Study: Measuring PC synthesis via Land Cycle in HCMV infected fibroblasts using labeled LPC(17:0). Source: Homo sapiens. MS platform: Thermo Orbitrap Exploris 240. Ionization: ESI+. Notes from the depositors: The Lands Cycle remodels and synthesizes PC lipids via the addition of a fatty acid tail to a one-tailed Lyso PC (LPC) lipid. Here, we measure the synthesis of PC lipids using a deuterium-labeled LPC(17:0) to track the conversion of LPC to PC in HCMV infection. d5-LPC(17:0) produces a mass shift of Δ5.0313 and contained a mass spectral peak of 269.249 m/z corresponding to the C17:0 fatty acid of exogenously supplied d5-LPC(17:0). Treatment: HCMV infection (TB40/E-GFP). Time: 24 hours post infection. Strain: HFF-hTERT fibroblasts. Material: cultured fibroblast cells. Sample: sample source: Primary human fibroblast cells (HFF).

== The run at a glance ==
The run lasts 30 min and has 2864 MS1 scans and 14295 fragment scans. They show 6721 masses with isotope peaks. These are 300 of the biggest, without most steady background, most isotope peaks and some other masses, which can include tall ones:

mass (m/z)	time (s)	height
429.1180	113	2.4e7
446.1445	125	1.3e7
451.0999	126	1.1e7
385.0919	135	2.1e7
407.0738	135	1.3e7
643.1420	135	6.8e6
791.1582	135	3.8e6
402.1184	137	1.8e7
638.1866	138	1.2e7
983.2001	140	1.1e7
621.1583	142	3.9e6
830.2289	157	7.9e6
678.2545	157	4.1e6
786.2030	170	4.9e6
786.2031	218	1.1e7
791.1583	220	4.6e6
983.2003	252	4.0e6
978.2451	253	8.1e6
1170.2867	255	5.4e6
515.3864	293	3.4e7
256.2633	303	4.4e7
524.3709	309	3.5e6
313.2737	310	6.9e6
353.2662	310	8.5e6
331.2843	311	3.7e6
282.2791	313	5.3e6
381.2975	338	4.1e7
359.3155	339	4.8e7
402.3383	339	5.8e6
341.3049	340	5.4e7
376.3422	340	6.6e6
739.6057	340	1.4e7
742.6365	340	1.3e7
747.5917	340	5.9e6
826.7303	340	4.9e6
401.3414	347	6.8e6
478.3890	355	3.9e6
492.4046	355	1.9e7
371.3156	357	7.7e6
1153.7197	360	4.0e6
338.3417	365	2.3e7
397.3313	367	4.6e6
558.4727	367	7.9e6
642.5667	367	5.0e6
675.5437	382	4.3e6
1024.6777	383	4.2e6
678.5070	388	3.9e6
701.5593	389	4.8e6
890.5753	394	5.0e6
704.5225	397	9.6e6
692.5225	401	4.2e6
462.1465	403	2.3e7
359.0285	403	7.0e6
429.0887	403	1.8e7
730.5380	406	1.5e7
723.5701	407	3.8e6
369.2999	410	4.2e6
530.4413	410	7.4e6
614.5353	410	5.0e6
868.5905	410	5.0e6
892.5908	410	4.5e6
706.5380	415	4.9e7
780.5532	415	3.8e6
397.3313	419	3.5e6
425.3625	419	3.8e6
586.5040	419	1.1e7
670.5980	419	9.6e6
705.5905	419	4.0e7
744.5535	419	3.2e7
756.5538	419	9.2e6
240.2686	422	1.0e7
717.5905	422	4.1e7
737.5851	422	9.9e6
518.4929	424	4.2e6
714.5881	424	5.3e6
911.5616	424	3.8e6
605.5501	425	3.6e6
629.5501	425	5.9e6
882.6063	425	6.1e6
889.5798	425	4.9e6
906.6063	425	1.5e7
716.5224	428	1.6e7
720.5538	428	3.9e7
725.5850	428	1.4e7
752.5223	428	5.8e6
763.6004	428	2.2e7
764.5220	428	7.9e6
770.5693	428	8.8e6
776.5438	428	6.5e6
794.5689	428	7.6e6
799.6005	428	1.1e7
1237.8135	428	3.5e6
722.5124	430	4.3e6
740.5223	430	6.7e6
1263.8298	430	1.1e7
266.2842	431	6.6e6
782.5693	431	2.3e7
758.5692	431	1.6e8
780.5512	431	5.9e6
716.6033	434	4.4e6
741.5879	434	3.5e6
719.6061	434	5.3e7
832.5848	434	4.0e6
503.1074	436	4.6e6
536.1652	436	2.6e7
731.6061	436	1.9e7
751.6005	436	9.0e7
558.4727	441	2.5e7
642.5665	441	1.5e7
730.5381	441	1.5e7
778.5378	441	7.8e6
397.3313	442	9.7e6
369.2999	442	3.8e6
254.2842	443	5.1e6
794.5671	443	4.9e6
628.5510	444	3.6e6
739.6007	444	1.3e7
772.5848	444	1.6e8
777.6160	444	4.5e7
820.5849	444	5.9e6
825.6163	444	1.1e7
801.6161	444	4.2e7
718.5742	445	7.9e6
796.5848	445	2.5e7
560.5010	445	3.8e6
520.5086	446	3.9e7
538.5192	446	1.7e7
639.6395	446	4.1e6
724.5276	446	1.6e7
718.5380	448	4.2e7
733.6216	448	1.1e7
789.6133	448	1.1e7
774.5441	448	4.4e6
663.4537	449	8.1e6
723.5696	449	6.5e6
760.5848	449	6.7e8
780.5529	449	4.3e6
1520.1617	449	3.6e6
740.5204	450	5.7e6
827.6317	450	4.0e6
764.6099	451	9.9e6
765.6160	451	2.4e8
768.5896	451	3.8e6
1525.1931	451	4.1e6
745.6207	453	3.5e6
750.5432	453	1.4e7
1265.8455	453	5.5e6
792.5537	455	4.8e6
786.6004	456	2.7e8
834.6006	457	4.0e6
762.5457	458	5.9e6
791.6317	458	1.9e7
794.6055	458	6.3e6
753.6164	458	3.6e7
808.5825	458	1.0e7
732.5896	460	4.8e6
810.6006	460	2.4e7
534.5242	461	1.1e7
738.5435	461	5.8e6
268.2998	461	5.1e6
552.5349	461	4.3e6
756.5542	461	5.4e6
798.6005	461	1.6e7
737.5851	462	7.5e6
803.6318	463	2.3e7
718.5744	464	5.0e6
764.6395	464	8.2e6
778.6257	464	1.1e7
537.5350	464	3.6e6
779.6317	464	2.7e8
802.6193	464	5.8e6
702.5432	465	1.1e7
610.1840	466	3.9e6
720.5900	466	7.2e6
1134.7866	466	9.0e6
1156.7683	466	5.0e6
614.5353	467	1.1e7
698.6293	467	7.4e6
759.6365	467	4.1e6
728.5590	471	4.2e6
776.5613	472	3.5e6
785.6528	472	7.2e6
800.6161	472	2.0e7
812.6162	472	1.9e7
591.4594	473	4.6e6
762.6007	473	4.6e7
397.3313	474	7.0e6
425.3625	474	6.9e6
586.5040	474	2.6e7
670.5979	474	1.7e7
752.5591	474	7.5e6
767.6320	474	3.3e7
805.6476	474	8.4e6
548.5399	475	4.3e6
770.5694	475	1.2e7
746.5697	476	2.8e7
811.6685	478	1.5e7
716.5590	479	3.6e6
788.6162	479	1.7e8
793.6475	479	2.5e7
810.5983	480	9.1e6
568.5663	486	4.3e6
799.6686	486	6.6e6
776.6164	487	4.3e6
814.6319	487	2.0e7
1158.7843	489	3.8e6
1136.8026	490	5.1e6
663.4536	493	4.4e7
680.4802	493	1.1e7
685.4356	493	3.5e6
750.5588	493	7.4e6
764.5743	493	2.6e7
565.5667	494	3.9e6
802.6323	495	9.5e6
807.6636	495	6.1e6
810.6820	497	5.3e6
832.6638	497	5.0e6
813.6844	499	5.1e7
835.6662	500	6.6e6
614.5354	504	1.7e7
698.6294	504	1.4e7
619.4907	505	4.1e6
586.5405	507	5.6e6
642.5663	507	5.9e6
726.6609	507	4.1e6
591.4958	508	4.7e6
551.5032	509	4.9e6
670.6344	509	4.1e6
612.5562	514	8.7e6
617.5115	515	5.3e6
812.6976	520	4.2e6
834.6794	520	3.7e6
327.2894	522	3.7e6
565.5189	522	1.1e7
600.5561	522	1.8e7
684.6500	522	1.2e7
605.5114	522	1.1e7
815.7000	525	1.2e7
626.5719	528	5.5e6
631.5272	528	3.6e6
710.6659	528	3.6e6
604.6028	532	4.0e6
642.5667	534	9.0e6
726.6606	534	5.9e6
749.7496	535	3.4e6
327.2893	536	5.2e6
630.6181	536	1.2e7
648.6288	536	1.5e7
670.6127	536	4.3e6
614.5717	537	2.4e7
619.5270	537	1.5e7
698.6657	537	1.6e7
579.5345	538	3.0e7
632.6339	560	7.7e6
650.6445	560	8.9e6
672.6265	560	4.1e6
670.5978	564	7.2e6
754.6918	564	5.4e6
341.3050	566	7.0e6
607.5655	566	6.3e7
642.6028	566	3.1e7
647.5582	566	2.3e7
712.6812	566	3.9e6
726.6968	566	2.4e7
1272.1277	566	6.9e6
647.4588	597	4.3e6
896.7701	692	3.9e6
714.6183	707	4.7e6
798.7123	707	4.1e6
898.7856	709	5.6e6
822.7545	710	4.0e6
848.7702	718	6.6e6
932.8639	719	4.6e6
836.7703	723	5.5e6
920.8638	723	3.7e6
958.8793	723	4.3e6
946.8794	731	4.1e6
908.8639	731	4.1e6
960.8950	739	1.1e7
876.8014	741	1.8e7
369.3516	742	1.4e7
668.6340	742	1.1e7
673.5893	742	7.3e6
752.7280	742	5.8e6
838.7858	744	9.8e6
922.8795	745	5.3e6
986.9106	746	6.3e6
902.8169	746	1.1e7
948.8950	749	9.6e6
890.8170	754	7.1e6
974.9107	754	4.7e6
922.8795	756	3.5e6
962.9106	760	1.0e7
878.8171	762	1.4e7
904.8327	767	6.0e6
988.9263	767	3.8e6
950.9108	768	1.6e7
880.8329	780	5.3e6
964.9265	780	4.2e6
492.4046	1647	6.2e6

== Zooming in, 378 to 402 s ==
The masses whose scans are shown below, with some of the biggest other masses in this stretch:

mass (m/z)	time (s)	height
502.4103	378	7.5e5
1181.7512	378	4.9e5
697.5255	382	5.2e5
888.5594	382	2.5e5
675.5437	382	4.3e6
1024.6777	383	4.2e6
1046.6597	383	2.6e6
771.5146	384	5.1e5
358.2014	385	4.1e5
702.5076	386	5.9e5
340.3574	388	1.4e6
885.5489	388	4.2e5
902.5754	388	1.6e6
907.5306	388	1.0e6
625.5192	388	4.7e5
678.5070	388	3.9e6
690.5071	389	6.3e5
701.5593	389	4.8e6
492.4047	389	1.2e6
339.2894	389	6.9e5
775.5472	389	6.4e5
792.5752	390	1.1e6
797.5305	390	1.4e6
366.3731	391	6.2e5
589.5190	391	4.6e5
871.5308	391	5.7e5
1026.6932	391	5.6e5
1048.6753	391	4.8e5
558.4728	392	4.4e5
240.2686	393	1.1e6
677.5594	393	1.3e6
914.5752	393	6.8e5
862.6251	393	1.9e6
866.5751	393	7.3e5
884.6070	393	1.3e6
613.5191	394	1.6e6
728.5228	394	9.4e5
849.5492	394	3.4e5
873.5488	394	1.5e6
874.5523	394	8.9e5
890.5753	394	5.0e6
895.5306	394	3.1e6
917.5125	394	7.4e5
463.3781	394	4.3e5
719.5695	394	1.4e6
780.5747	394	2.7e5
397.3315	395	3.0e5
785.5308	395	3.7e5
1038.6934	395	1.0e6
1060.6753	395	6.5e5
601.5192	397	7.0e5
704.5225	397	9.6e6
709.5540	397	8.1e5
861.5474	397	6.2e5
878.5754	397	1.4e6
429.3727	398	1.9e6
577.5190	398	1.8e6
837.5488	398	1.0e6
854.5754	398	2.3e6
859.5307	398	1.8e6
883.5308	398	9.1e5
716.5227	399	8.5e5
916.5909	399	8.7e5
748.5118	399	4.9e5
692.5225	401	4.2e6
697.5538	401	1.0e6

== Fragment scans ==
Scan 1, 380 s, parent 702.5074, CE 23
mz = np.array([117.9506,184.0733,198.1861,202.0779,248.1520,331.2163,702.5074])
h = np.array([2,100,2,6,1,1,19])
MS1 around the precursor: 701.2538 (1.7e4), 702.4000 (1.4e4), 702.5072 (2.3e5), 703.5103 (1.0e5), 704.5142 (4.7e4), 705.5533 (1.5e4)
PC 30:2, C38H72NO8P, [M+H]+; phosphatidylcholine by its class-specific fragments. Sum composition; the individual chains are not resolved.
Fragment ions: 184.0733: C5H15NO4P+ | 702.5074: C38H73NO8P+ (precursor)

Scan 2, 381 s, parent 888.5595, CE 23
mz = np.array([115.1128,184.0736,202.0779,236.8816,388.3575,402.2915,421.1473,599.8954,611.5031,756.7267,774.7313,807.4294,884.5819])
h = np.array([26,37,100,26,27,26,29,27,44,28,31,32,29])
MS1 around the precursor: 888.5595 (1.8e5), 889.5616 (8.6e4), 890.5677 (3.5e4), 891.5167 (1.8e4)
Tentative composition C46H83NO13P+. Another ion of the same compound would help confirm this. (p = 0.53).
Fragment ions: 184.0736: C5H15NO4P+ | 388.3575: C26H46NO+ | 421.1473: C14H30O12P+ | 611.5031: C40H67O4+

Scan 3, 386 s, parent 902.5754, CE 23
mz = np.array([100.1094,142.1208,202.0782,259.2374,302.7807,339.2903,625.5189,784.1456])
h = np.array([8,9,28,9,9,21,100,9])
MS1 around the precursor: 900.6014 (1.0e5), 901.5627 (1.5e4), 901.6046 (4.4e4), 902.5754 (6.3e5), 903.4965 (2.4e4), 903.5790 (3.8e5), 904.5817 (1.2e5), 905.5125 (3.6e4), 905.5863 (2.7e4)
Ion formula C47H85NO13P+; adduct and structure open. Another ion of the same compound would help confirm this. (p = 0.96).
Fragment ions: 625.5189: C41H69O4+

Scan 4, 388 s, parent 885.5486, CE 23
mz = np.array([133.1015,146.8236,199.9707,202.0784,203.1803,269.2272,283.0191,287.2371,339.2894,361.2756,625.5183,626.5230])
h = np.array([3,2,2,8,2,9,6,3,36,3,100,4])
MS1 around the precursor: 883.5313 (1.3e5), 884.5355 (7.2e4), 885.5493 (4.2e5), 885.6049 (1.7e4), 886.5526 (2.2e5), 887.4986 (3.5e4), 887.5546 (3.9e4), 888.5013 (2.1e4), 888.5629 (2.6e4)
Appears at about the same time as scan 3, and together they fit one molecule, C47H81O13P, as [M+NH4]+ there and [M+H]+ here. The ion is then C47H82O13P+.
Fragment ions: 269.2272: C20H29+ | 339.2894: C21H39O3+ | 625.5183: C41H69O4+

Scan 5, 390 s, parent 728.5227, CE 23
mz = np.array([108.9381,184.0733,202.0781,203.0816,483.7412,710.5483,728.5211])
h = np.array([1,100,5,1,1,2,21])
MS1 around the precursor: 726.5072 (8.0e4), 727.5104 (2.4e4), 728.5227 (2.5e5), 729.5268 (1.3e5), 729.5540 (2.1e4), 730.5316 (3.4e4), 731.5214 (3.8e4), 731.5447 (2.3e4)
[M+H]+ of PC 32:3, C40H74NO8P (rule-based lipid annotation). Only the total of carbons and double bonds is known.
Fragment ions: 184.0733: C5H15NO4P+ | 728.5211: C40H75NO8P+ (precursor)

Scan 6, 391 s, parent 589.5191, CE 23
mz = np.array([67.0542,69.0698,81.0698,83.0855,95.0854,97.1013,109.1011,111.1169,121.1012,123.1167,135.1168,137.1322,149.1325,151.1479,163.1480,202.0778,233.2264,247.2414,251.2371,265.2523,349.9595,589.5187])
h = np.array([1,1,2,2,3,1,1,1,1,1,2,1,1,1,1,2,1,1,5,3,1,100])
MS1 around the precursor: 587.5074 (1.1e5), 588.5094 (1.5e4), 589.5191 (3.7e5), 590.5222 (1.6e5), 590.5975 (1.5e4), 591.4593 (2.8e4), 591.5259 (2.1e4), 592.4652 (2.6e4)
Ion formula C38H69O4+; adduct and structure open. (p = 0.99). Likely class: Glycerolipids.
Fragment ions: 67.0542: C5H7+ | 69.0698: C5H9+ | 81.0698: C6H9+ | 83.0855: C6H11+ | 95.0854: C7H11+ | 97.1013: C7H13+ | 109.1011: C8H13+ | 111.1169: C8H15+ | 121.1012: C9H13+ | 123.1167: C9H15+ | 135.1168: C10H15+ | 137.1322: C10H17+ | 149.1325: C11H17+ | 151.1479: C11H19+ | 163.1480: C12H19+ | 233.2264: C17H29+ | 247.2414: C18H31+ | 251.2371: C17H31O+ | 265.2523: C18H33O+ | 589.5187: C38H69O4+ (precursor)

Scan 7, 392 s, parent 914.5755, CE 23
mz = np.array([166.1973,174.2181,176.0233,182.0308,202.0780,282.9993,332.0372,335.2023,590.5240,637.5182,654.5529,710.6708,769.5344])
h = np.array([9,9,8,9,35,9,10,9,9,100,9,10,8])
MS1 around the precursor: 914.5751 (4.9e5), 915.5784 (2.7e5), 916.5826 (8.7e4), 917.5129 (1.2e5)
Tentative composition C48H85NO13P+. (p = 0.53).
Fragment ions: 282.9993: C11H8O7P+ | 332.0372: C8H15NO11P+

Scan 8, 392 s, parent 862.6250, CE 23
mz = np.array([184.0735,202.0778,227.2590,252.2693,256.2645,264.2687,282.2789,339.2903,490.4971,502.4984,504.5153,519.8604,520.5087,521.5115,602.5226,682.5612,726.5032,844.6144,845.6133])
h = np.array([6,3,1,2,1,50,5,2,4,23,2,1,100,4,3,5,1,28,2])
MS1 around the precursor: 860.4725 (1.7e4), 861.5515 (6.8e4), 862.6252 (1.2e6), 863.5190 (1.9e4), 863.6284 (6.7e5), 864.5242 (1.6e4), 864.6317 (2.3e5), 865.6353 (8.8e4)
C46H87NO13, seen as [M+H]+: Hex2Cer 18:1;O2/16:0. Double-bond positions are not determined.
Fragment ions: 252.2693: C17H34N+ | 264.2687: C18H34N+ | 282.2789: C18H36NO+ | 490.4971: C33H64NO+ | 502.4984: C34H64NO+ | 520.5087: C34H66NO2+ | 682.5612: C40H76NO7+ | 844.6144: C46H86NO12+ loss of H2O

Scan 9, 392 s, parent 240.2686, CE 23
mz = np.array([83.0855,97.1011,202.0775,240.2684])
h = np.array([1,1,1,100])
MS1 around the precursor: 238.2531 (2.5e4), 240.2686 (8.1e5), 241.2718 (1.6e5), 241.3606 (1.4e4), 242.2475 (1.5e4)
Tentative composition C16H34N+. (p = 0.85).
Fragment ions: 83.0855: C6H11+ | 97.1011: C7H13+ | 240.2684: C16H34N+ (precursor)

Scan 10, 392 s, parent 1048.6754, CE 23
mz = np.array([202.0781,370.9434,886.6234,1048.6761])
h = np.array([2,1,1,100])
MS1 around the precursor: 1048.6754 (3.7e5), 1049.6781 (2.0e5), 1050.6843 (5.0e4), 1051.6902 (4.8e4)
[M+Na]+ of C52H99NO18; a weak lead is iGb3Cer d18:0/16:0, CCCCCCCCCCCCCCCC(=O)NC(COC1OC(CO)C(OC2OC(CO)C(O)C(OC3OC(CO)C(O)C(O)C3O)C2O)C(O)C1O)C(O)CCCCCCCCCCCCCCC or something close to it. Another ion of the same compound would help confirm this. (p = 0.52).
Fragment ions: 202.0781: C16H10+• | 886.6234: C46H89NNaO13+ | 1048.6761: C52H99NNaO18+ (precursor)

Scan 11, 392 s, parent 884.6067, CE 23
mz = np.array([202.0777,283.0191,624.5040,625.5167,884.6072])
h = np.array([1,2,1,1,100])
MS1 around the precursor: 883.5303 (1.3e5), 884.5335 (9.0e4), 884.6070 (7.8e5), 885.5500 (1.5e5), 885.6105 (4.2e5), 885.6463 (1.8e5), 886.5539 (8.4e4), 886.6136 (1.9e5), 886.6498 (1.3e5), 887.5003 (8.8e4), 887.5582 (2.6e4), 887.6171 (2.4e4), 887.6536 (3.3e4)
Appears at about the same time as scan 8, and together they fit one molecule, C46H87NO13, as [M+H]+ there and [M+Na]+ here. So this ion is probably C46H87NNaO13+.

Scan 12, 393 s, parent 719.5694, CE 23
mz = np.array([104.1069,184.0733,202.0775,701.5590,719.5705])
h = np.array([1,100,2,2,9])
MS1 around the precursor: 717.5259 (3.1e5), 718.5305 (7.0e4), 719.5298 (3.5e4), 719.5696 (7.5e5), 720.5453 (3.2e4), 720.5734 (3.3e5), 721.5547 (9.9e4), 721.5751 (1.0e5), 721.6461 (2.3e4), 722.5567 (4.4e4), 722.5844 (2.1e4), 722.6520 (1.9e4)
Likely formula C39H79N2O7P ([M+H]+, ion C39H80N2O7P+). (p = 0.82).
Fragment ions: 184.0733: C5H15NO4P+ | 719.5705: C39H80N2O7P+ (precursor)

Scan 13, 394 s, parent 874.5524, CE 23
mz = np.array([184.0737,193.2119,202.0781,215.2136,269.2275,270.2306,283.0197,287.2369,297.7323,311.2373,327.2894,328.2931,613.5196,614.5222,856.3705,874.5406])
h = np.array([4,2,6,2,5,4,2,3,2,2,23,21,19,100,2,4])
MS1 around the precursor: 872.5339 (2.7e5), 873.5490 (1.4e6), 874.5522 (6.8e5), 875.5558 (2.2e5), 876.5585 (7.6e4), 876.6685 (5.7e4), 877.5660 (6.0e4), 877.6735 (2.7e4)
Ion formula C46H82O13P+; adduct and structure open. The selected precursor is its M+1 isotope peak.

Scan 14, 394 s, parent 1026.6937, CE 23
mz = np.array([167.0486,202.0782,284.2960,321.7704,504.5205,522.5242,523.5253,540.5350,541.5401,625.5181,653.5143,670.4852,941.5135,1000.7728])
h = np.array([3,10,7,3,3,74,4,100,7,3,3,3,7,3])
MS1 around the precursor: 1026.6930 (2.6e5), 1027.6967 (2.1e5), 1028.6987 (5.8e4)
Appears at about the same time as scan 10, and together they fit one molecule, C52H99NO18, as [M+Na]+ there and [M+H]+ here. The ion is then C52H100NO18+.

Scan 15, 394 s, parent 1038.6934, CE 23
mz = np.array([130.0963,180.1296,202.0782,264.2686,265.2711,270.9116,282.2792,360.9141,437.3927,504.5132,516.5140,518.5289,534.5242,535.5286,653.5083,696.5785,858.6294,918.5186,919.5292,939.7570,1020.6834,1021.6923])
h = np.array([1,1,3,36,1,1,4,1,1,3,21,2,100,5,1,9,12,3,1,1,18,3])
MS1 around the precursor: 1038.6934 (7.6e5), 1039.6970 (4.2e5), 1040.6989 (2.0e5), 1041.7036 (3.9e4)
Ion formula C53H100NO18+; adduct and structure open. Much of the strong signal is not assigned to this ion.

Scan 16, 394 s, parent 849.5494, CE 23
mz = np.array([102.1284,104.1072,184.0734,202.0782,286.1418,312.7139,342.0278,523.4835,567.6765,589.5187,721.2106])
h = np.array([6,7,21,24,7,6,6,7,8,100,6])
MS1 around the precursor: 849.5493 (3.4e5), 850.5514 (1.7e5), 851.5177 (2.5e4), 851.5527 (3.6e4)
Likely formula C44H81O13P ([M+H]+, ion C44H82O13P+). (p = 0.92).
Fragment ions: 202.0782: C16H10+• | 589.5187: C38H69O4+

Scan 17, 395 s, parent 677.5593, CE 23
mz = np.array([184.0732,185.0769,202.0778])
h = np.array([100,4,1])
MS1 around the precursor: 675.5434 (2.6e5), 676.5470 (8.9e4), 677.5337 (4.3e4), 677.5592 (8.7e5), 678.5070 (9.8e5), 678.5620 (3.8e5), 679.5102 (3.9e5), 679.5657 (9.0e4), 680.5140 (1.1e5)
Likely the lipid SM 32:0;O2 (C37H77N2O6P, [M+H]+). (p = 0.82).
Fragment ions: 184.0732: C5H15NO4P+

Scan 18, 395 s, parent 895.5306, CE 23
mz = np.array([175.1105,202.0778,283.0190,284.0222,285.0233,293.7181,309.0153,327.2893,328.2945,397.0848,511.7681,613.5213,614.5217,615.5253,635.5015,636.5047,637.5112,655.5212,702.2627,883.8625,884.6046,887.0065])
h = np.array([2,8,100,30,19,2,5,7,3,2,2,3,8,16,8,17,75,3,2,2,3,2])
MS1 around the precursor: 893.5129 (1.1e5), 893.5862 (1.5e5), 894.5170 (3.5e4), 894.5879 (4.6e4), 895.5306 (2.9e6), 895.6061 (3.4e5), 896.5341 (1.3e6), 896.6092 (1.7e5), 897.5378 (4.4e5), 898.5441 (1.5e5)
Likely formula C46H81O13P ([M+Na]+, ion C46H81NaO13P+). (p = 0.94).
Fragment ions: 283.0190: C6H13NaO9P+ | 327.2893: C20H39O3+

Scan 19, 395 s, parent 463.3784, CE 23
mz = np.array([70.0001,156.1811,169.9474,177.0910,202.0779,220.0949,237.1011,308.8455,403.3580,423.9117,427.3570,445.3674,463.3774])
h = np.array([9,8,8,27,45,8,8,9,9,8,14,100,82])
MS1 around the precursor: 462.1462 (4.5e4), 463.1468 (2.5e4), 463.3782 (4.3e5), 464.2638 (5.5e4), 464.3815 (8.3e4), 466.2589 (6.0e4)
Likely formula C29H50O4 ([M+H]+, ion C29H51O4+). This scan alone may not settle the call. (p = 0.82).
Possible structures for C29H50O4 [M+H]+ (probability): 11% CC1=C(C)C(=O)C2(CCC(C)(O)CCCC(C)CCCC(C)CCCC(C)C)OC2(C)C1=O | 10% Alpha-Tocospiro A, CC(=O)C1(O)C(C)=C(C)C(=O)C12CCC(C)(CCCC(C)CCCC(C)CCCC(C)C)O2 | 10% CC1=C(CCC(C)(O)CCCC(C)CCCC(C)CCCC(C)C)C(=O)C2(C)OC2(C)C1=O | 5% CC(=O)C12OC(C)(CCCC(C)CCCC(C)CCCC(C)C)CCC1(O)C(=O)C(C)=C2C | 3% CC1=C2CCC(C)(CCCC(C)CCCC(C)CCCC(C)C)OC23OC3(C)C(C)(O)C1=O | 61% none of these
Fragment ions: 177.0910: C11H13O2+ | 403.3580: C27H47O2+ loss of C2H4O2 | 427.3570: C29H47O2+ loss of 2 H2O | 445.3674: C29H49O3+ loss of H2O | 463.3774: C29H51O4+ (precursor)

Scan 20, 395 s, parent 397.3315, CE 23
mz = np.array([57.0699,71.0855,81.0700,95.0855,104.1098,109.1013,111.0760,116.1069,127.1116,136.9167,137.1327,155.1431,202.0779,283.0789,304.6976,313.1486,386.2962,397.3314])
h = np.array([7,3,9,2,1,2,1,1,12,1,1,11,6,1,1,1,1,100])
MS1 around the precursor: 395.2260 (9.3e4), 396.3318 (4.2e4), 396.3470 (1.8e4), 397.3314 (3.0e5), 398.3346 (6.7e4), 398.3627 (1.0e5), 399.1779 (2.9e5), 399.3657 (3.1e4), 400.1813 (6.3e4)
Tentative composition C24H45O4+. May be an in-source fragment. (p = 0.83).
Fragment ions: 57.0699: C4H9+ | 71.0855: C5H11+ | 81.0700: C6H9+ | 95.0855: C7H11+ | 109.1013: C8H13+ | 127.1116: C8H15O+ | 137.1327: C10H17+ | 155.1431: C10H19O+ | 397.3314: C24H45O4+ (precursor)

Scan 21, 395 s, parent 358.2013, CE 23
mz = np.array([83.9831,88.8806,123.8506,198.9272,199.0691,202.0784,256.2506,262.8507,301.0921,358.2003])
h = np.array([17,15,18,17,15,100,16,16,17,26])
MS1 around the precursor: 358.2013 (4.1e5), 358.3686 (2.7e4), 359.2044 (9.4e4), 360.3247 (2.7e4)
Tentative composition C21H28NO4+. This scan alone may not settle the call.

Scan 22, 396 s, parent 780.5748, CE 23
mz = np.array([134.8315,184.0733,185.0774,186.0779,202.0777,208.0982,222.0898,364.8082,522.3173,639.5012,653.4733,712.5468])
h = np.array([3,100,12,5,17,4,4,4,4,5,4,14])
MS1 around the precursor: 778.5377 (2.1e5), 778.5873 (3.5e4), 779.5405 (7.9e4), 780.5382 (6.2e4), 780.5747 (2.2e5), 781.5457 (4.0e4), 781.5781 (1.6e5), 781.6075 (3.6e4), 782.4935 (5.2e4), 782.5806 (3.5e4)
Tentative composition C41H83NO10P+. Another ion of the same compound would help confirm this. (p = 0.71).
Fragment ions: 184.0733: C5H15NO4P+ | 222.0898: C8H17NO4P+ | 522.3173: C25H49NO8P+ | 653.4733: C34H70O9P+ | 712.5468: C37H79NO9P+ loss of C4H4O

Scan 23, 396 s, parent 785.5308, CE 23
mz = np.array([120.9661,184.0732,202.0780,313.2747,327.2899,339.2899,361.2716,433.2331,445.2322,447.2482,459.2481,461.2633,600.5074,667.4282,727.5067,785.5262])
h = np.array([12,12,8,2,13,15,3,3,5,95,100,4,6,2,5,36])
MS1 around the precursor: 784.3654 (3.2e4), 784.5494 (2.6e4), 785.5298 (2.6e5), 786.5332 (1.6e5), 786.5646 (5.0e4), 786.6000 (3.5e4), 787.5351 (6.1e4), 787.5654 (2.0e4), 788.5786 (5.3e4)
Tentative composition C41H79NaO10P+.
Fragment ions: 327.2899: C20H39O3+ | 339.2899: C21H39O3+ | 445.2322: C20H39NaO7P+ | 447.2482: C20H41NaO7P+ | 459.2481: C21H41NaO7P+ | 785.5262: C41H79NaO10P+ (precursor)

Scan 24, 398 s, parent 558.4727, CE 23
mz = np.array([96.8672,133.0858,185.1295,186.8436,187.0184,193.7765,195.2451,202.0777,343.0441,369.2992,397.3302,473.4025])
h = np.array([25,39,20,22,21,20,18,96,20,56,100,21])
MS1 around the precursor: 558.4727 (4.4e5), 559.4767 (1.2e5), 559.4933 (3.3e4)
Tentative composition C32H64NO6+.

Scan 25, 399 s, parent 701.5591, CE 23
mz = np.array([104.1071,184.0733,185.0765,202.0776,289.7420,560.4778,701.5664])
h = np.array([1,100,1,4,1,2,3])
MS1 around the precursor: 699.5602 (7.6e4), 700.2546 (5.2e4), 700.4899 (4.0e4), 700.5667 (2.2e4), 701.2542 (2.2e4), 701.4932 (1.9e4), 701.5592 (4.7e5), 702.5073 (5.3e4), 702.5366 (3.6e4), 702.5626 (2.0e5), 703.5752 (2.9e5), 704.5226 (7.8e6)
Level 3: SM 34:2;O2 | C39H77N2O6P | [M+H]+. Only the total of carbons and double bonds is known.
Fragment ions: 184.0733: C5H15NO4P+ | 701.5664: C39H78N2O6P+ (precursor)

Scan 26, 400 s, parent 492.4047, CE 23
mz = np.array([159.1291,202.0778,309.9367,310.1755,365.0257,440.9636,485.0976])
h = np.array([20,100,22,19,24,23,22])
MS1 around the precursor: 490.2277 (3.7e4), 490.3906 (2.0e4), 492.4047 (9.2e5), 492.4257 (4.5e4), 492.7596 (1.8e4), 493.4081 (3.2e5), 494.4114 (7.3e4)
Tentative composition C30H54NO4+. This scan alone may not settle the call. Much of the strong signal is not assigned to this ion.

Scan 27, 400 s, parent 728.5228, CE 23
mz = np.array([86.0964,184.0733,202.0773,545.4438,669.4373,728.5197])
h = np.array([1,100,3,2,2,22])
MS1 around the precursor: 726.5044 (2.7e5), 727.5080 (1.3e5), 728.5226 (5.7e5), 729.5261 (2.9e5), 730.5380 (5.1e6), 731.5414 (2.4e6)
Lipid: PC 32:3 (C40H74NO8P, [M+H]+). Only the total of carbons and double bonds is known.
Fragment ions: 184.0733: C5H15NO4P+ | 728.5197: C40H75NO8P+ (precursor)

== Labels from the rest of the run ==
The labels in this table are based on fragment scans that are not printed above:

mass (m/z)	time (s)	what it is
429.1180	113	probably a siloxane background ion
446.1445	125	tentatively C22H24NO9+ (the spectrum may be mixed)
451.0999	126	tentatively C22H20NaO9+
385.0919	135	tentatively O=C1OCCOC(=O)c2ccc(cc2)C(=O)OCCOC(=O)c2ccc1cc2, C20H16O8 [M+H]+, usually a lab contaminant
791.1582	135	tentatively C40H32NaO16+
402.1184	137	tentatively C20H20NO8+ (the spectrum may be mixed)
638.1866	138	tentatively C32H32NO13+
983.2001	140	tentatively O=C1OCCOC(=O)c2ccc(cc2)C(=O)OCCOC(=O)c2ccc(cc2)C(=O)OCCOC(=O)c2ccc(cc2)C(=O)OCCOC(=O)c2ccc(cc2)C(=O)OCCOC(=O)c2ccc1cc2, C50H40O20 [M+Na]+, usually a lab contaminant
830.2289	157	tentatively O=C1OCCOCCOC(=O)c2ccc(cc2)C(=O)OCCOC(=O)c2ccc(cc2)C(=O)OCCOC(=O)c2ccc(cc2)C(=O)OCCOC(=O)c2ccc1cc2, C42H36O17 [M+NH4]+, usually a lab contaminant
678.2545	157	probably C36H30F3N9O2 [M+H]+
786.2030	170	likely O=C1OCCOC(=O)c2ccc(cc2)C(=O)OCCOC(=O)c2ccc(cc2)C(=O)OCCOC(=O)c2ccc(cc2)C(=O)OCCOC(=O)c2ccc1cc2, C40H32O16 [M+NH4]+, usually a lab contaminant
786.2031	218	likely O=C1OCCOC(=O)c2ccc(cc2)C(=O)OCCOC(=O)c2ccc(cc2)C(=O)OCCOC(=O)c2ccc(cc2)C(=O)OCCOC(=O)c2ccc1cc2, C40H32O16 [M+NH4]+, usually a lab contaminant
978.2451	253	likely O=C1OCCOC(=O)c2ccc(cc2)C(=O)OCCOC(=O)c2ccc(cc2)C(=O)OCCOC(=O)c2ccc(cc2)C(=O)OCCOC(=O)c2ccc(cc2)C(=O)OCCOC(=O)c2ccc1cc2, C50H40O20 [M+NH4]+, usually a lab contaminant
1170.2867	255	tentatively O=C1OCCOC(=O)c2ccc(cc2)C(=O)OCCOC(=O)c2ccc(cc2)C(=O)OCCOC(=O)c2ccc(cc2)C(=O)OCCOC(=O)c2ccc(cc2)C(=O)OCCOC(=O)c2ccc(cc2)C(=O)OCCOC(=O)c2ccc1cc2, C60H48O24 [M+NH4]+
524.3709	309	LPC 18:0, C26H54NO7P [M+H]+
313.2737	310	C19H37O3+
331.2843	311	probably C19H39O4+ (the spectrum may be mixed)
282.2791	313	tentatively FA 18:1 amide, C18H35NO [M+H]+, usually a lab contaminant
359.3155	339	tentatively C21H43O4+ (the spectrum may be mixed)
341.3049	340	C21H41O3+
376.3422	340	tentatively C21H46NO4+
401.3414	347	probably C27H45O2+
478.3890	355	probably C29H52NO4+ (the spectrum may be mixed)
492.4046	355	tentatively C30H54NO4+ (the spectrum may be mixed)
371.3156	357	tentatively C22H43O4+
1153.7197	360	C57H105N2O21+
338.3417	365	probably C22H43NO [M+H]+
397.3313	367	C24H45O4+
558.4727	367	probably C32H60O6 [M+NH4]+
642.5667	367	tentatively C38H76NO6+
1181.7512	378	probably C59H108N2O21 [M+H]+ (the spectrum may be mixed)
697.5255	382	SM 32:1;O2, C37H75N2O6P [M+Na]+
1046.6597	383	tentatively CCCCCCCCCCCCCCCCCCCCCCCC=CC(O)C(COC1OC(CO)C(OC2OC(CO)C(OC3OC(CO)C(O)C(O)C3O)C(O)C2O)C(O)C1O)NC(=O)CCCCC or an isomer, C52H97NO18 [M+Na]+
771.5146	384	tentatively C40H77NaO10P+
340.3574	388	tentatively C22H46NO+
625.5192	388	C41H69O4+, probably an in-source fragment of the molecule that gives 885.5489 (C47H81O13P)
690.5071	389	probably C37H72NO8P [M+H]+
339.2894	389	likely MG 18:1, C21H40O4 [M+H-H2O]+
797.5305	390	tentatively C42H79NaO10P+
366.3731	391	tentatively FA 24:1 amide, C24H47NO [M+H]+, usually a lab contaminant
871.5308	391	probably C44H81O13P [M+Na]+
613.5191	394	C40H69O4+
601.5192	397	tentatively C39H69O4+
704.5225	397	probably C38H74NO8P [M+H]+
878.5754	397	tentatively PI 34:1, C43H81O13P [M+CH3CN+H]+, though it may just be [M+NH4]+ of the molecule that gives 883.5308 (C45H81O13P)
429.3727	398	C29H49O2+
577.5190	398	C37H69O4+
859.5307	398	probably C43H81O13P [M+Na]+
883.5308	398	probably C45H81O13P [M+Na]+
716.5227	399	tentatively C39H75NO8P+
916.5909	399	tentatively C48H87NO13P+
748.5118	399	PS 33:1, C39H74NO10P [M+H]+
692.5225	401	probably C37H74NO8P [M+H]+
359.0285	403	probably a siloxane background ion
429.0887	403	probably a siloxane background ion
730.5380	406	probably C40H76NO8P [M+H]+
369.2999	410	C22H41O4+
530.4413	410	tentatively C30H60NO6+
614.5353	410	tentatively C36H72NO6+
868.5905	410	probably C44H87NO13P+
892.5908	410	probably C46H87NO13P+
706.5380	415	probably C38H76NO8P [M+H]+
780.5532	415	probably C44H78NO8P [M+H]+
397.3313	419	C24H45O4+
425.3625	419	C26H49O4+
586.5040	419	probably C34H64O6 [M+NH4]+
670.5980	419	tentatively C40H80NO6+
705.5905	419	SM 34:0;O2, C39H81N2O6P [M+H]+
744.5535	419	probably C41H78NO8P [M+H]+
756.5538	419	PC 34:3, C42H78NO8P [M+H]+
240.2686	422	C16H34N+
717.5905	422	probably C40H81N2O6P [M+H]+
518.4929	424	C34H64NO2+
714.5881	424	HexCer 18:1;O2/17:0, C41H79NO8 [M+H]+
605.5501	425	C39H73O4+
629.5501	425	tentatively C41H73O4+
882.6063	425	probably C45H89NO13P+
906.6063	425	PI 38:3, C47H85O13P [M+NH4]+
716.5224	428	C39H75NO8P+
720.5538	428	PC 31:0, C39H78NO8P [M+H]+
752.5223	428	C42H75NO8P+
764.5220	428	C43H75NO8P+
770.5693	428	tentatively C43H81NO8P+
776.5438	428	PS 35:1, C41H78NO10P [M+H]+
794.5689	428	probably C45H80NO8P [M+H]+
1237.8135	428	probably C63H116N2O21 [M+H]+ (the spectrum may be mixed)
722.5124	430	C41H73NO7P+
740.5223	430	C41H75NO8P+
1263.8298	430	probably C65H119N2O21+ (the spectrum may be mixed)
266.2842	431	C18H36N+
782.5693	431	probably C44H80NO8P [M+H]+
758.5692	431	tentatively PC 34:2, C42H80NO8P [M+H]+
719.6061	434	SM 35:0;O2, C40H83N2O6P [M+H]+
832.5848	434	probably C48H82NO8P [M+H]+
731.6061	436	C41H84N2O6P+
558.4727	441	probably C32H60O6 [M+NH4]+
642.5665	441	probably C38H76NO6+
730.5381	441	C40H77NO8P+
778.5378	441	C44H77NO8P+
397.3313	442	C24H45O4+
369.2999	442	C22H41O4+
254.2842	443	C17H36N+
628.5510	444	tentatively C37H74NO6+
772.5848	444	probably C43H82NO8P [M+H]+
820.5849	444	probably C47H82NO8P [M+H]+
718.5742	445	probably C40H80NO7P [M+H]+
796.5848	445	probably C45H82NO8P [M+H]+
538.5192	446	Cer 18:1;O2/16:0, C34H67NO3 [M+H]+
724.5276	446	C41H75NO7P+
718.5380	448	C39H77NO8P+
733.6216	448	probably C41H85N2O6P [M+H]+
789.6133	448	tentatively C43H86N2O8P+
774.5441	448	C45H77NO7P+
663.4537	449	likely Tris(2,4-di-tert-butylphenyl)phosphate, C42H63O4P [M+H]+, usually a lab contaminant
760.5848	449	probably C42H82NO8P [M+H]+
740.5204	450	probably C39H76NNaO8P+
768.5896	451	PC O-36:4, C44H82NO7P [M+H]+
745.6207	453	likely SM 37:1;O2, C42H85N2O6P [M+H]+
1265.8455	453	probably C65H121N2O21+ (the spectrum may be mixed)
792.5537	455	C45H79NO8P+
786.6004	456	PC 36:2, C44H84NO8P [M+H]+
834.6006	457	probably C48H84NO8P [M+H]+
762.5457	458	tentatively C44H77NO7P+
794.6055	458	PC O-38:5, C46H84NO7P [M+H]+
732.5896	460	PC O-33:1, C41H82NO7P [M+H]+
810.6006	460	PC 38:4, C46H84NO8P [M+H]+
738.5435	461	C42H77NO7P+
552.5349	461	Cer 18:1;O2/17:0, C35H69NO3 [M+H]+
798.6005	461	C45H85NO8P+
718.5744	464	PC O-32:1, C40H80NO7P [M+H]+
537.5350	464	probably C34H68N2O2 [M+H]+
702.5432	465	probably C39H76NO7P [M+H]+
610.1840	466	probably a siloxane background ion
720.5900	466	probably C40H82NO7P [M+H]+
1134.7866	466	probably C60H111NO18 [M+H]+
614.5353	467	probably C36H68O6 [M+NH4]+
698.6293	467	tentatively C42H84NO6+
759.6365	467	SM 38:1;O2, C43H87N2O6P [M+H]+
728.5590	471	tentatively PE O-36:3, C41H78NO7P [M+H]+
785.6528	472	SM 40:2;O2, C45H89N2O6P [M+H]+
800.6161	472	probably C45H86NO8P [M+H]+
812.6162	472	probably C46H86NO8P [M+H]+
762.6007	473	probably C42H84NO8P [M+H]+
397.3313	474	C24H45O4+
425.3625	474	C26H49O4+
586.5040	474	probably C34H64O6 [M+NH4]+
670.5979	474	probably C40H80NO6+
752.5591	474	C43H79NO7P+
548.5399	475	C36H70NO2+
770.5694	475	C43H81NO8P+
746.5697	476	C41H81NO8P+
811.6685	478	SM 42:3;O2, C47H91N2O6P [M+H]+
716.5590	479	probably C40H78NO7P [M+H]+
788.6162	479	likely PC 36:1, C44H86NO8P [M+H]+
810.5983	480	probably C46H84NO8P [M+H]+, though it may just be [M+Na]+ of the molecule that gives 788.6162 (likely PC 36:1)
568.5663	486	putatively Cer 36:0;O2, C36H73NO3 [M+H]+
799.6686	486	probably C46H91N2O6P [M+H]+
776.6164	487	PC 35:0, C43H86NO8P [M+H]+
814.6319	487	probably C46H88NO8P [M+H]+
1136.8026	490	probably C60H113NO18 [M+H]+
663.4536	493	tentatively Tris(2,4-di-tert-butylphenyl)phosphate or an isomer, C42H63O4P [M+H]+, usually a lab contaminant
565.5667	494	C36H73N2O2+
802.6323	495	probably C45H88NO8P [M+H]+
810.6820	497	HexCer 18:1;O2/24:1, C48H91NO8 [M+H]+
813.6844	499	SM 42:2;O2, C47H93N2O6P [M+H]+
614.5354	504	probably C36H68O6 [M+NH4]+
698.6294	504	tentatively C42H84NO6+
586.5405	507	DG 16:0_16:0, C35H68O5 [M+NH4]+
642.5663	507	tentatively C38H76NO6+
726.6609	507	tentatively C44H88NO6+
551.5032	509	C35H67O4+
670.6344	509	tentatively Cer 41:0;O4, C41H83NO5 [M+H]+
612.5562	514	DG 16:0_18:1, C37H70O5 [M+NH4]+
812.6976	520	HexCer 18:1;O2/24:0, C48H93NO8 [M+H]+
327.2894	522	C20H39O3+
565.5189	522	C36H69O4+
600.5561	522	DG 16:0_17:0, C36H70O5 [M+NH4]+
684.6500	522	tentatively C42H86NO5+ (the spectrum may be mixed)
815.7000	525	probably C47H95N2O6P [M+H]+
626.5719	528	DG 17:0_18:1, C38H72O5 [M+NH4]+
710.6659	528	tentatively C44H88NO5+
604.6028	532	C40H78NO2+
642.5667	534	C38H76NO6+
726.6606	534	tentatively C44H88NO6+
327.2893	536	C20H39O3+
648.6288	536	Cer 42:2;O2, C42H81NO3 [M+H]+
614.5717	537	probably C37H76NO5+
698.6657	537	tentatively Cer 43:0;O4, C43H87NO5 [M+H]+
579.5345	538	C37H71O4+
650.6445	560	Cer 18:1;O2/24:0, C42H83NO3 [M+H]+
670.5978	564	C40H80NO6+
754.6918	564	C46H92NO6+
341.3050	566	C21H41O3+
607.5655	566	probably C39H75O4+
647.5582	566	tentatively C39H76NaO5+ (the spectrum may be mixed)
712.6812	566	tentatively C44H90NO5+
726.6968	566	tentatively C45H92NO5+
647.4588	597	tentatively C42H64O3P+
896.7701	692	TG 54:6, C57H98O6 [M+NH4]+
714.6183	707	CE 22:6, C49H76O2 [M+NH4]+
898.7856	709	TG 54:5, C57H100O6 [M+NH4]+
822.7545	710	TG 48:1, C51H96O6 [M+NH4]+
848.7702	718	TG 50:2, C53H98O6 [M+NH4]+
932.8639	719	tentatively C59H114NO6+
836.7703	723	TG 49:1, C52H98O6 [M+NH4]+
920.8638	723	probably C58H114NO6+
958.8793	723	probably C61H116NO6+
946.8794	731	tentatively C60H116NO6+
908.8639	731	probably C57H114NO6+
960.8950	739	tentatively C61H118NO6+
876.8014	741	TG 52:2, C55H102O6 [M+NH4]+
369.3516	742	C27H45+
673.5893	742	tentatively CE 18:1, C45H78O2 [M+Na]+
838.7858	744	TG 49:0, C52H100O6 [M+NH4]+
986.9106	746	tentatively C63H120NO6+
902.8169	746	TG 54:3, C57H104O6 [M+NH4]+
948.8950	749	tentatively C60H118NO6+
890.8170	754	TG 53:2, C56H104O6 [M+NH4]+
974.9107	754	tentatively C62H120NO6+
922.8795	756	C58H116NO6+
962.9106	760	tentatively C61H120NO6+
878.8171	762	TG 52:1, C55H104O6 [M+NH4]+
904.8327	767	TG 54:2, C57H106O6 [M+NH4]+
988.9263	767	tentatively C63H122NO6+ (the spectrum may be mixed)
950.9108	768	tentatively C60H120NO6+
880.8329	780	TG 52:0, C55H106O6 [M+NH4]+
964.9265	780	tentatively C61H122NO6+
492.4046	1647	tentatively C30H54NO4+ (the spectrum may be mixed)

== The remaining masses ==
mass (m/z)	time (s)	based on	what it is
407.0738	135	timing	probably [M+Na]+ of the molecule that gives 385.0919 (C20H16O8), usually a lab contaminant
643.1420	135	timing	probably [M+Na]+ of the molecule that gives 638.1866 (tentatively C32H28O13)
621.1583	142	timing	probably [M+H]+ of the molecule that gives 638.1866 (tentatively C32H28O13)
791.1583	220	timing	probably [M+Na]+ of the molecule that gives 786.2031 (C40H32O16), usually a lab contaminant
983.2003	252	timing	probably [M+Na]+ of the molecule that gives 978.2451 (C50H40O20), usually a lab contaminant
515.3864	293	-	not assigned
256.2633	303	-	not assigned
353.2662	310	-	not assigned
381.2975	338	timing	probably [M+Na]+ of the molecule that gives 359.3155 (tentatively C21H42O4)
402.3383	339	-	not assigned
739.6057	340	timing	probably [2M+Na]+ of the molecule that gives 359.3155 (tentatively C21H42O4)
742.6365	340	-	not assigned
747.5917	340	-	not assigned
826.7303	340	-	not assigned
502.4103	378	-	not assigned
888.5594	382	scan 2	tentatively C46H83NO13P+
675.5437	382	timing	probably [M+H]+ of the molecule that gives 697.5255 (SM 32:1;O2)
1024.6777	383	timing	probably [M+H]+ of the molecule that gives 1046.6597 (C52H97NO18)
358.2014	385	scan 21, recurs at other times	tentatively C21H28NO4+ (perhaps background, or a peak's tail)
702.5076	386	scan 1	PC 30:2, C38H72NO8P [M+H]+
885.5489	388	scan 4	probably C47H81O13P [M+H]+
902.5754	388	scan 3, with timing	probably [M+NH4]+ of the molecule that gives 885.5489 (C47H81O13P)
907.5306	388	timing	probably [M+Na]+ of the molecule that gives 885.5489 (C47H81O13P)
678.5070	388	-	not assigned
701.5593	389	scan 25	SM 34:2;O2, C39H77N2O6P [M+H]+
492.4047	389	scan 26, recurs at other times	tentatively C30H54NO4+ (the spectrum may be mixed) (perhaps background, or a peak's tail)
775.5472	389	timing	probably [M+H]+ of the molecule that gives 797.5305 (tentatively C42H79O10P)
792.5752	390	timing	probably [M+NH4]+ of the molecule that gives 797.5305 (tentatively C42H79O10P)
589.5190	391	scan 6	C38H69O4+
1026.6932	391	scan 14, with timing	probably [M+H]+ of the molecule that gives 1048.6753 (tentatively iGb3Cer d18:0/16:0 or an isomer)
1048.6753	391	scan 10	tentatively iGb3Cer d18:0/16:0 or an isomer, C52H99NO18 [M+Na]+
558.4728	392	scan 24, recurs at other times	tentatively C32H64NO6+ (perhaps background, or a peak's tail)
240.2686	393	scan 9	tentatively C16H34N+
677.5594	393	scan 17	likely SM 32:0;O2, C37H77N2O6P [M+H]+
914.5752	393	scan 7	tentatively C48H85NO13P+
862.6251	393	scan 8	putatively Hex2Cer 18:1;O2/16:0, C46H87NO13 [M+H]+
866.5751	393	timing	probably [M+NH4]+ of the molecule that gives 849.5492 (C44H81O13P)
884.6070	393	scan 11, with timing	probably [M+Na]+ of the molecule that gives 862.6251 (putatively Hex2Cer 18:1;O2/16:0)
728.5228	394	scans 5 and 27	PC 32:3, C40H74NO8P [M+H]+
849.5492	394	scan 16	probably C44H81O13P [M+H]+
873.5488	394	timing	probably [M+H]+ of the molecule that gives 895.5306 (C46H81O13P)
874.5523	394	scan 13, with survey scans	probably an isotope peak of 873.5488
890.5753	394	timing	probably [M+NH4]+ of the molecule that gives 895.5306 (C46H81O13P)
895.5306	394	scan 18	probably C46H81O13P [M+Na]+
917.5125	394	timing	probably [M+2Na-H]+ of the molecule that gives 895.5306 (C46H81O13P)
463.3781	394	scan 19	probably C29H50O4 [M+H]+
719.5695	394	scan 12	probably C39H79N2O7P [M+H]+
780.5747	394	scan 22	tentatively C41H83NO10P+
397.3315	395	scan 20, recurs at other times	tentatively C24H45O4+ (perhaps background, or a peak's tail)
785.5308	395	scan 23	tentatively C41H79NaO10P+
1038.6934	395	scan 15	probably C53H100NO18+ (the spectrum may be mixed)
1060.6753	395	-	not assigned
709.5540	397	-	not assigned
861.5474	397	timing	probably [M+H]+ of the molecule that gives 883.5308 (C45H81O13P)
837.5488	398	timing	probably [M+H]+ of the molecule that gives 859.5307 (C43H81O13P)
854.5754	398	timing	probably [M+NH4]+ of the molecule that gives 859.5307 (C43H81O13P)
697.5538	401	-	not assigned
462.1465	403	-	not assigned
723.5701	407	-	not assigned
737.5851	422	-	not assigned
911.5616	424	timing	probably [M+Na]+ of the molecule that gives 906.6063 (PI 38:3)
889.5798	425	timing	probably [M+H]+ of the molecule that gives 906.6063 (PI 38:3)
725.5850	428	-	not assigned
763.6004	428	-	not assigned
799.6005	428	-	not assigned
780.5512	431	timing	probably [M+Na]+ of the molecule that gives 758.5692 (tentatively PC 34:2)
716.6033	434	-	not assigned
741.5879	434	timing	probably [M+Na]+ of the molecule that gives 719.6061 (SM 35:0;O2)
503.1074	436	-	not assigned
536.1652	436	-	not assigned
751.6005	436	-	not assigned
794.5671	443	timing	probably [M+Na]+ of the molecule that gives 772.5848 (C43H82NO8P)
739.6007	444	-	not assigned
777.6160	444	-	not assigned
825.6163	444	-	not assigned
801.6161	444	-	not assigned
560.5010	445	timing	probably [M+Na]+ of the molecule that gives 538.5192 (Cer 18:1;O2/16:0)
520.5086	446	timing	probably [M+H-H2O]+ of the molecule that gives 538.5192 (Cer 18:1;O2/16:0)
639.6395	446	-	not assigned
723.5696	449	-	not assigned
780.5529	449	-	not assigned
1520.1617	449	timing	probably [2M+H]+ of the molecule that gives 760.5848 (C42H82NO8P)
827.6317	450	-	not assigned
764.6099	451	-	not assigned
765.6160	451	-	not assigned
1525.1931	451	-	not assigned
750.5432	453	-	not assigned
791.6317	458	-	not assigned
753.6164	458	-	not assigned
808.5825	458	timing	probably [M+Na]+ of the molecule that gives 786.6004 (PC 36:2)
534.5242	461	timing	probably [M+H-H2O]+ of the molecule that gives 552.5349 (Cer 18:1;O2/17:0)
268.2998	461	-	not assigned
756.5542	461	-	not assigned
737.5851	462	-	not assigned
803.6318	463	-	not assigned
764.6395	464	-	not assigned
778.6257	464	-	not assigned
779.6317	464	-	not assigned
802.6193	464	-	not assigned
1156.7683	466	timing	probably [M+Na]+ of the molecule that gives 1134.7866 (C60H111NO18)
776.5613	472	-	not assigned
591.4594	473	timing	probably [M+Na]+ of the molecule that gives 586.5040 (C34H64O6)
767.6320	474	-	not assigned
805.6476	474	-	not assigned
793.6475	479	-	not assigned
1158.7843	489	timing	probably [M+Na]+ of the molecule that gives 1136.8026 (C60H113NO18)
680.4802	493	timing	probably [M+NH4]+ of the molecule that gives 663.4536 (tentatively Tris(2,4-di-tert-butylphenyl)phosphate or an isomer), usually a lab contaminant
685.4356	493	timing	probably [M+Na]+ of the molecule that gives 663.4536 (tentatively Tris(2,4-di-tert-butylphenyl)phosphate or an isomer), usually a lab contaminant
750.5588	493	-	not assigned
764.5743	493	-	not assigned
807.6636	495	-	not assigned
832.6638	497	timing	probably [M+Na]+ of the molecule that gives 810.6820 (HexCer 18:1;O2/24:1)
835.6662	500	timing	probably [M+Na]+ of the molecule that gives 813.6844 (SM 42:2;O2)
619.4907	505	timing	probably [M+Na]+ of the molecule that gives 614.5354 (C36H68O6)
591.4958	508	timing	probably [M+Na]+ of the molecule that gives 586.5405 (DG 16:0_16:0)
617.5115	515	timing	probably [M+Na]+ of the molecule that gives 612.5562 (DG 16:0_18:1)
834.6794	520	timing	probably [M+Na]+ of the molecule that gives 812.6976 (HexCer 18:1;O2/24:0)
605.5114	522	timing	probably [M+Na]+ of the molecule that gives 600.5561 (DG 16:0_17:0)
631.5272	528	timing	probably [M+Na]+ of the molecule that gives 626.5719 (DG 17:0_18:1)
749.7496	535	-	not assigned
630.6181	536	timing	probably [M+H-H2O]+ of the molecule that gives 648.6288 (Cer 42:2;O2)
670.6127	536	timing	probably [M+Na]+ of the molecule that gives 648.6288 (Cer 42:2;O2)
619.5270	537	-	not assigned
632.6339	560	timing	probably [M+H-H2O]+ of the molecule that gives 650.6445 (Cer 18:1;O2/24:0)
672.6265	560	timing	probably [M+Na]+ of the molecule that gives 650.6445 (Cer 18:1;O2/24:0)
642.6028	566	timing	probably [M+NH4]+ of the molecule that gives 647.5582 (tentatively C39H76O5)
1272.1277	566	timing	probably [2M+Na]+ of the molecule that gives 647.5582 (tentatively C39H76O5)
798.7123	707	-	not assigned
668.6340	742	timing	probably [M+NH4]+ of the molecule that gives 673.5893 (tentatively CE 18:1)
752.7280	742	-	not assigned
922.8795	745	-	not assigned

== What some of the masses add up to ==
- At 135 s, 2 masses probably come from one molecule, tentatively O=C1OCCOC(=O)c2ccc(cc2)C(=O)OCCOC(=O)c2ccc1cc2 (C20H16O8), usually a lab contaminant: 385.0919 [M+H]+ and 407.0738 [M+Na]+.
- At 138 s, 3 masses probably come from one molecule, C32H28O13: 638.1866 [M+NH4]+, 621.1583 [M+H]+ and 643.1420 [M+Na]+.
- At 218 s, 2 masses probably come from one molecule, likely O=C1OCCOC(=O)c2ccc(cc2)C(=O)OCCOC(=O)c2ccc(cc2)C(=O)OCCOC(=O)c2ccc(cc2)C(=O)OCCOC(=O)c2ccc1cc2 (C40H32O16), usually a lab contaminant: 786.2031 [M+NH4]+ and 791.1583 [M+Na]+.
- At 253 s, 2 masses probably come from one molecule, likely O=C1OCCOC(=O)c2ccc(cc2)C(=O)OCCOC(=O)c2ccc(cc2)C(=O)OCCOC(=O)c2ccc(cc2)C(=O)OCCOC(=O)c2ccc(cc2)C(=O)OCCOC(=O)c2ccc1cc2 (C50H40O20), usually a lab contaminant: 978.2451 [M+NH4]+ and 983.2003 [M+Na]+.
- At 339 s, 3 masses probably come from one molecule, C21H42O4: 359.3155 [M+H]+, 381.2975 [M+Na]+ and 739.6057 [2M+Na]+.
- At 382 s, 2 masses probably come from one molecule, SM 32:1;O2 (C37H75N2O6P): 697.5255 [M+Na]+ and 675.5437 [M+H]+.
- At 383 s, 2 masses probably come from one molecule, tentatively CCCCCCCCCCCCCCCCCCCCCCCC=CC(O)C(COC1OC(CO)C(OC2OC(CO)C(OC3OC(CO)C(O)C(O)C3O)C(O)C2O)C(O)C1O)NC(=O)CCCCC or an isomer (C52H97NO18): 1046.6597 [M+Na]+ and 1024.6777 [M+H]+.
- At 388 s, 4 masses probably come from one molecule, C47H81O13P: 885.5489 [M+H]+, 907.5306 [M+Na]+, 902.5754 [M+NH4]+ and 625.5192 fragment.
- At 390 s, 3 masses probably come from one molecule, C42H79O10P: 797.5305 [M+Na]+, 775.5472 [M+H]+ and 792.5752 [M+NH4]+.
- At 391 s, 2 masses probably come from one molecule, tentatively iGb3Cer d18:0/16:0 or an isomer (C52H99NO18): 1048.6753 [M+Na]+ and 1026.6932 [M+H]+.
- At 393 s, 2 masses probably come from one molecule, putatively Hex2Cer 18:1;O2/16:0 (C46H87NO13): 862.6251 [M+H]+ and 884.6070 [M+Na]+.
- At 394 s, 4 masses probably come from one molecule, C46H81O13P: 895.5306 [M+Na]+, 873.5488 [M+H]+, 890.5753 [M+NH4]+ and 917.5125 [M+2Na-H]+.
- At 394 s, 2 masses probably come from one molecule, C44H81O13P: 849.5492 [M+H]+ and 866.5751 [M+NH4]+.
- At 398 s, 3 masses probably come from one molecule, C43H81O13P: 859.5307 [M+Na]+, 837.5488 [M+H]+ and 854.5754 [M+NH4]+.
- At 398 s, 2 masses probably come from one molecule, C45H81O13P: 883.5308 [M+Na]+ and 861.5474 [M+H]+.
- At 425 s, 3 masses probably come from one molecule, PI 38:3 (C47H85O13P): 906.6063 [M+NH4]+, 889.5798 [M+H]+ and 911.5616 [M+Na]+.
- At 431 s, 2 masses probably come from one molecule, tentatively PC 34:2 (C42H80NO8P): 758.5692 [M+H]+ and 780.5512 [M+Na]+.
- At 434 s, 2 masses probably come from one molecule, SM 35:0;O2 (C40H83N2O6P): 719.6061 [M+H]+ and 741.5879 [M+Na]+.
- At 444 s, 2 masses probably come from one molecule, C43H82NO8P: 772.5848 [M+H]+ and 794.5671 [M+Na]+.
- At 446 s, 3 masses probably come from one molecule, Cer 18:1;O2/16:0 (C34H67NO3): 538.5192 [M+H]+, 560.5010 [M+Na]+ and 520.5086 [M+H-H2O]+.
- At 449 s, 2 masses probably come from one molecule, C42H82NO8P: 760.5848 [M+H]+ and 1520.1617 [2M+H]+.
- At 456 s, 2 masses probably come from one molecule, PC 36:2 (C44H84NO8P): 786.6004 [M+H]+ and 808.5825 [M+Na]+.
- At 461 s, 2 masses probably come from one molecule, Cer 18:1;O2/17:0 (C35H69NO3): 552.5349 [M+H]+ and 534.5242 [M+H-H2O]+.
- At 466 s, 2 masses probably come from one molecule, C60H111NO18: 1134.7866 [M+H]+ and 1156.7683 [M+Na]+.
- At 474 s, 2 masses probably come from one molecule, C34H64O6: 586.5040 [M+NH4]+ and 591.4594 [M+Na]+.
- At 490 s, 2 masses probably come from one molecule, C60H113NO18: 1136.8026 [M+H]+ and 1158.7843 [M+Na]+.
- At 493 s, 3 masses probably come from one molecule, tentatively Tris(2,4-di-tert-butylphenyl)phosphate or an isomer (C42H63O4P), usually a lab contaminant: 663.4536 [M+H]+, 685.4356 [M+Na]+ and 680.4802 [M+NH4]+.
- At 497 s, 2 masses probably come from one molecule, HexCer 18:1;O2/24:1 (C48H91NO8): 810.6820 [M+H]+ and 832.6638 [M+Na]+.
- At 499 s, 2 masses probably come from one molecule, SM 42:2;O2 (C47H93N2O6P): 813.6844 [M+H]+ and 835.6662 [M+Na]+.
- At 504 s, 2 masses probably come from one molecule, C36H68O6: 614.5354 [M+NH4]+ and 619.4907 [M+Na]+.
- At 507 s, 2 masses probably come from one molecule, DG 16:0_16:0 (C35H68O5): 586.5405 [M+NH4]+ and 591.4958 [M+Na]+.
- At 514 s, 2 masses probably come from one molecule, DG 16:0_18:1 (C37H70O5): 612.5562 [M+NH4]+ and 617.5115 [M+Na]+.
- At 520 s, 2 masses probably come from one molecule, HexCer 18:1;O2/24:0 (C48H93NO8): 812.6976 [M+H]+ and 834.6794 [M+Na]+.
- At 522 s, 2 masses probably come from one molecule, DG 16:0_17:0 (C36H70O5): 600.5561 [M+NH4]+ and 605.5114 [M+Na]+.
- At 528 s, 2 masses probably come from one molecule, DG 17:0_18:1 (C38H72O5): 626.5719 [M+NH4]+ and 631.5272 [M+Na]+.
- At 536 s, 3 masses probably come from one molecule, Cer 42:2;O2 (C42H81NO3): 648.6288 [M+H]+, 670.6127 [M+Na]+ and 630.6181 [M+H-H2O]+.
- At 560 s, 3 masses probably come from one molecule, Cer 18:1;O2/24:0 (C42H83NO3): 650.6445 [M+H]+, 672.6265 [M+Na]+ and 632.6339 [M+H-H2O]+.
- At 566 s, 3 masses probably come from one molecule, C39H76O5: 647.5582 [M+Na]+, 642.6028 [M+NH4]+ and 1272.1277 [2M+Na]+.
- At 742 s, 2 masses probably come from one molecule, tentatively CE 18:1 (C45H78O2): 673.5893 [M+Na]+ and 668.6340 [M+NH4]+.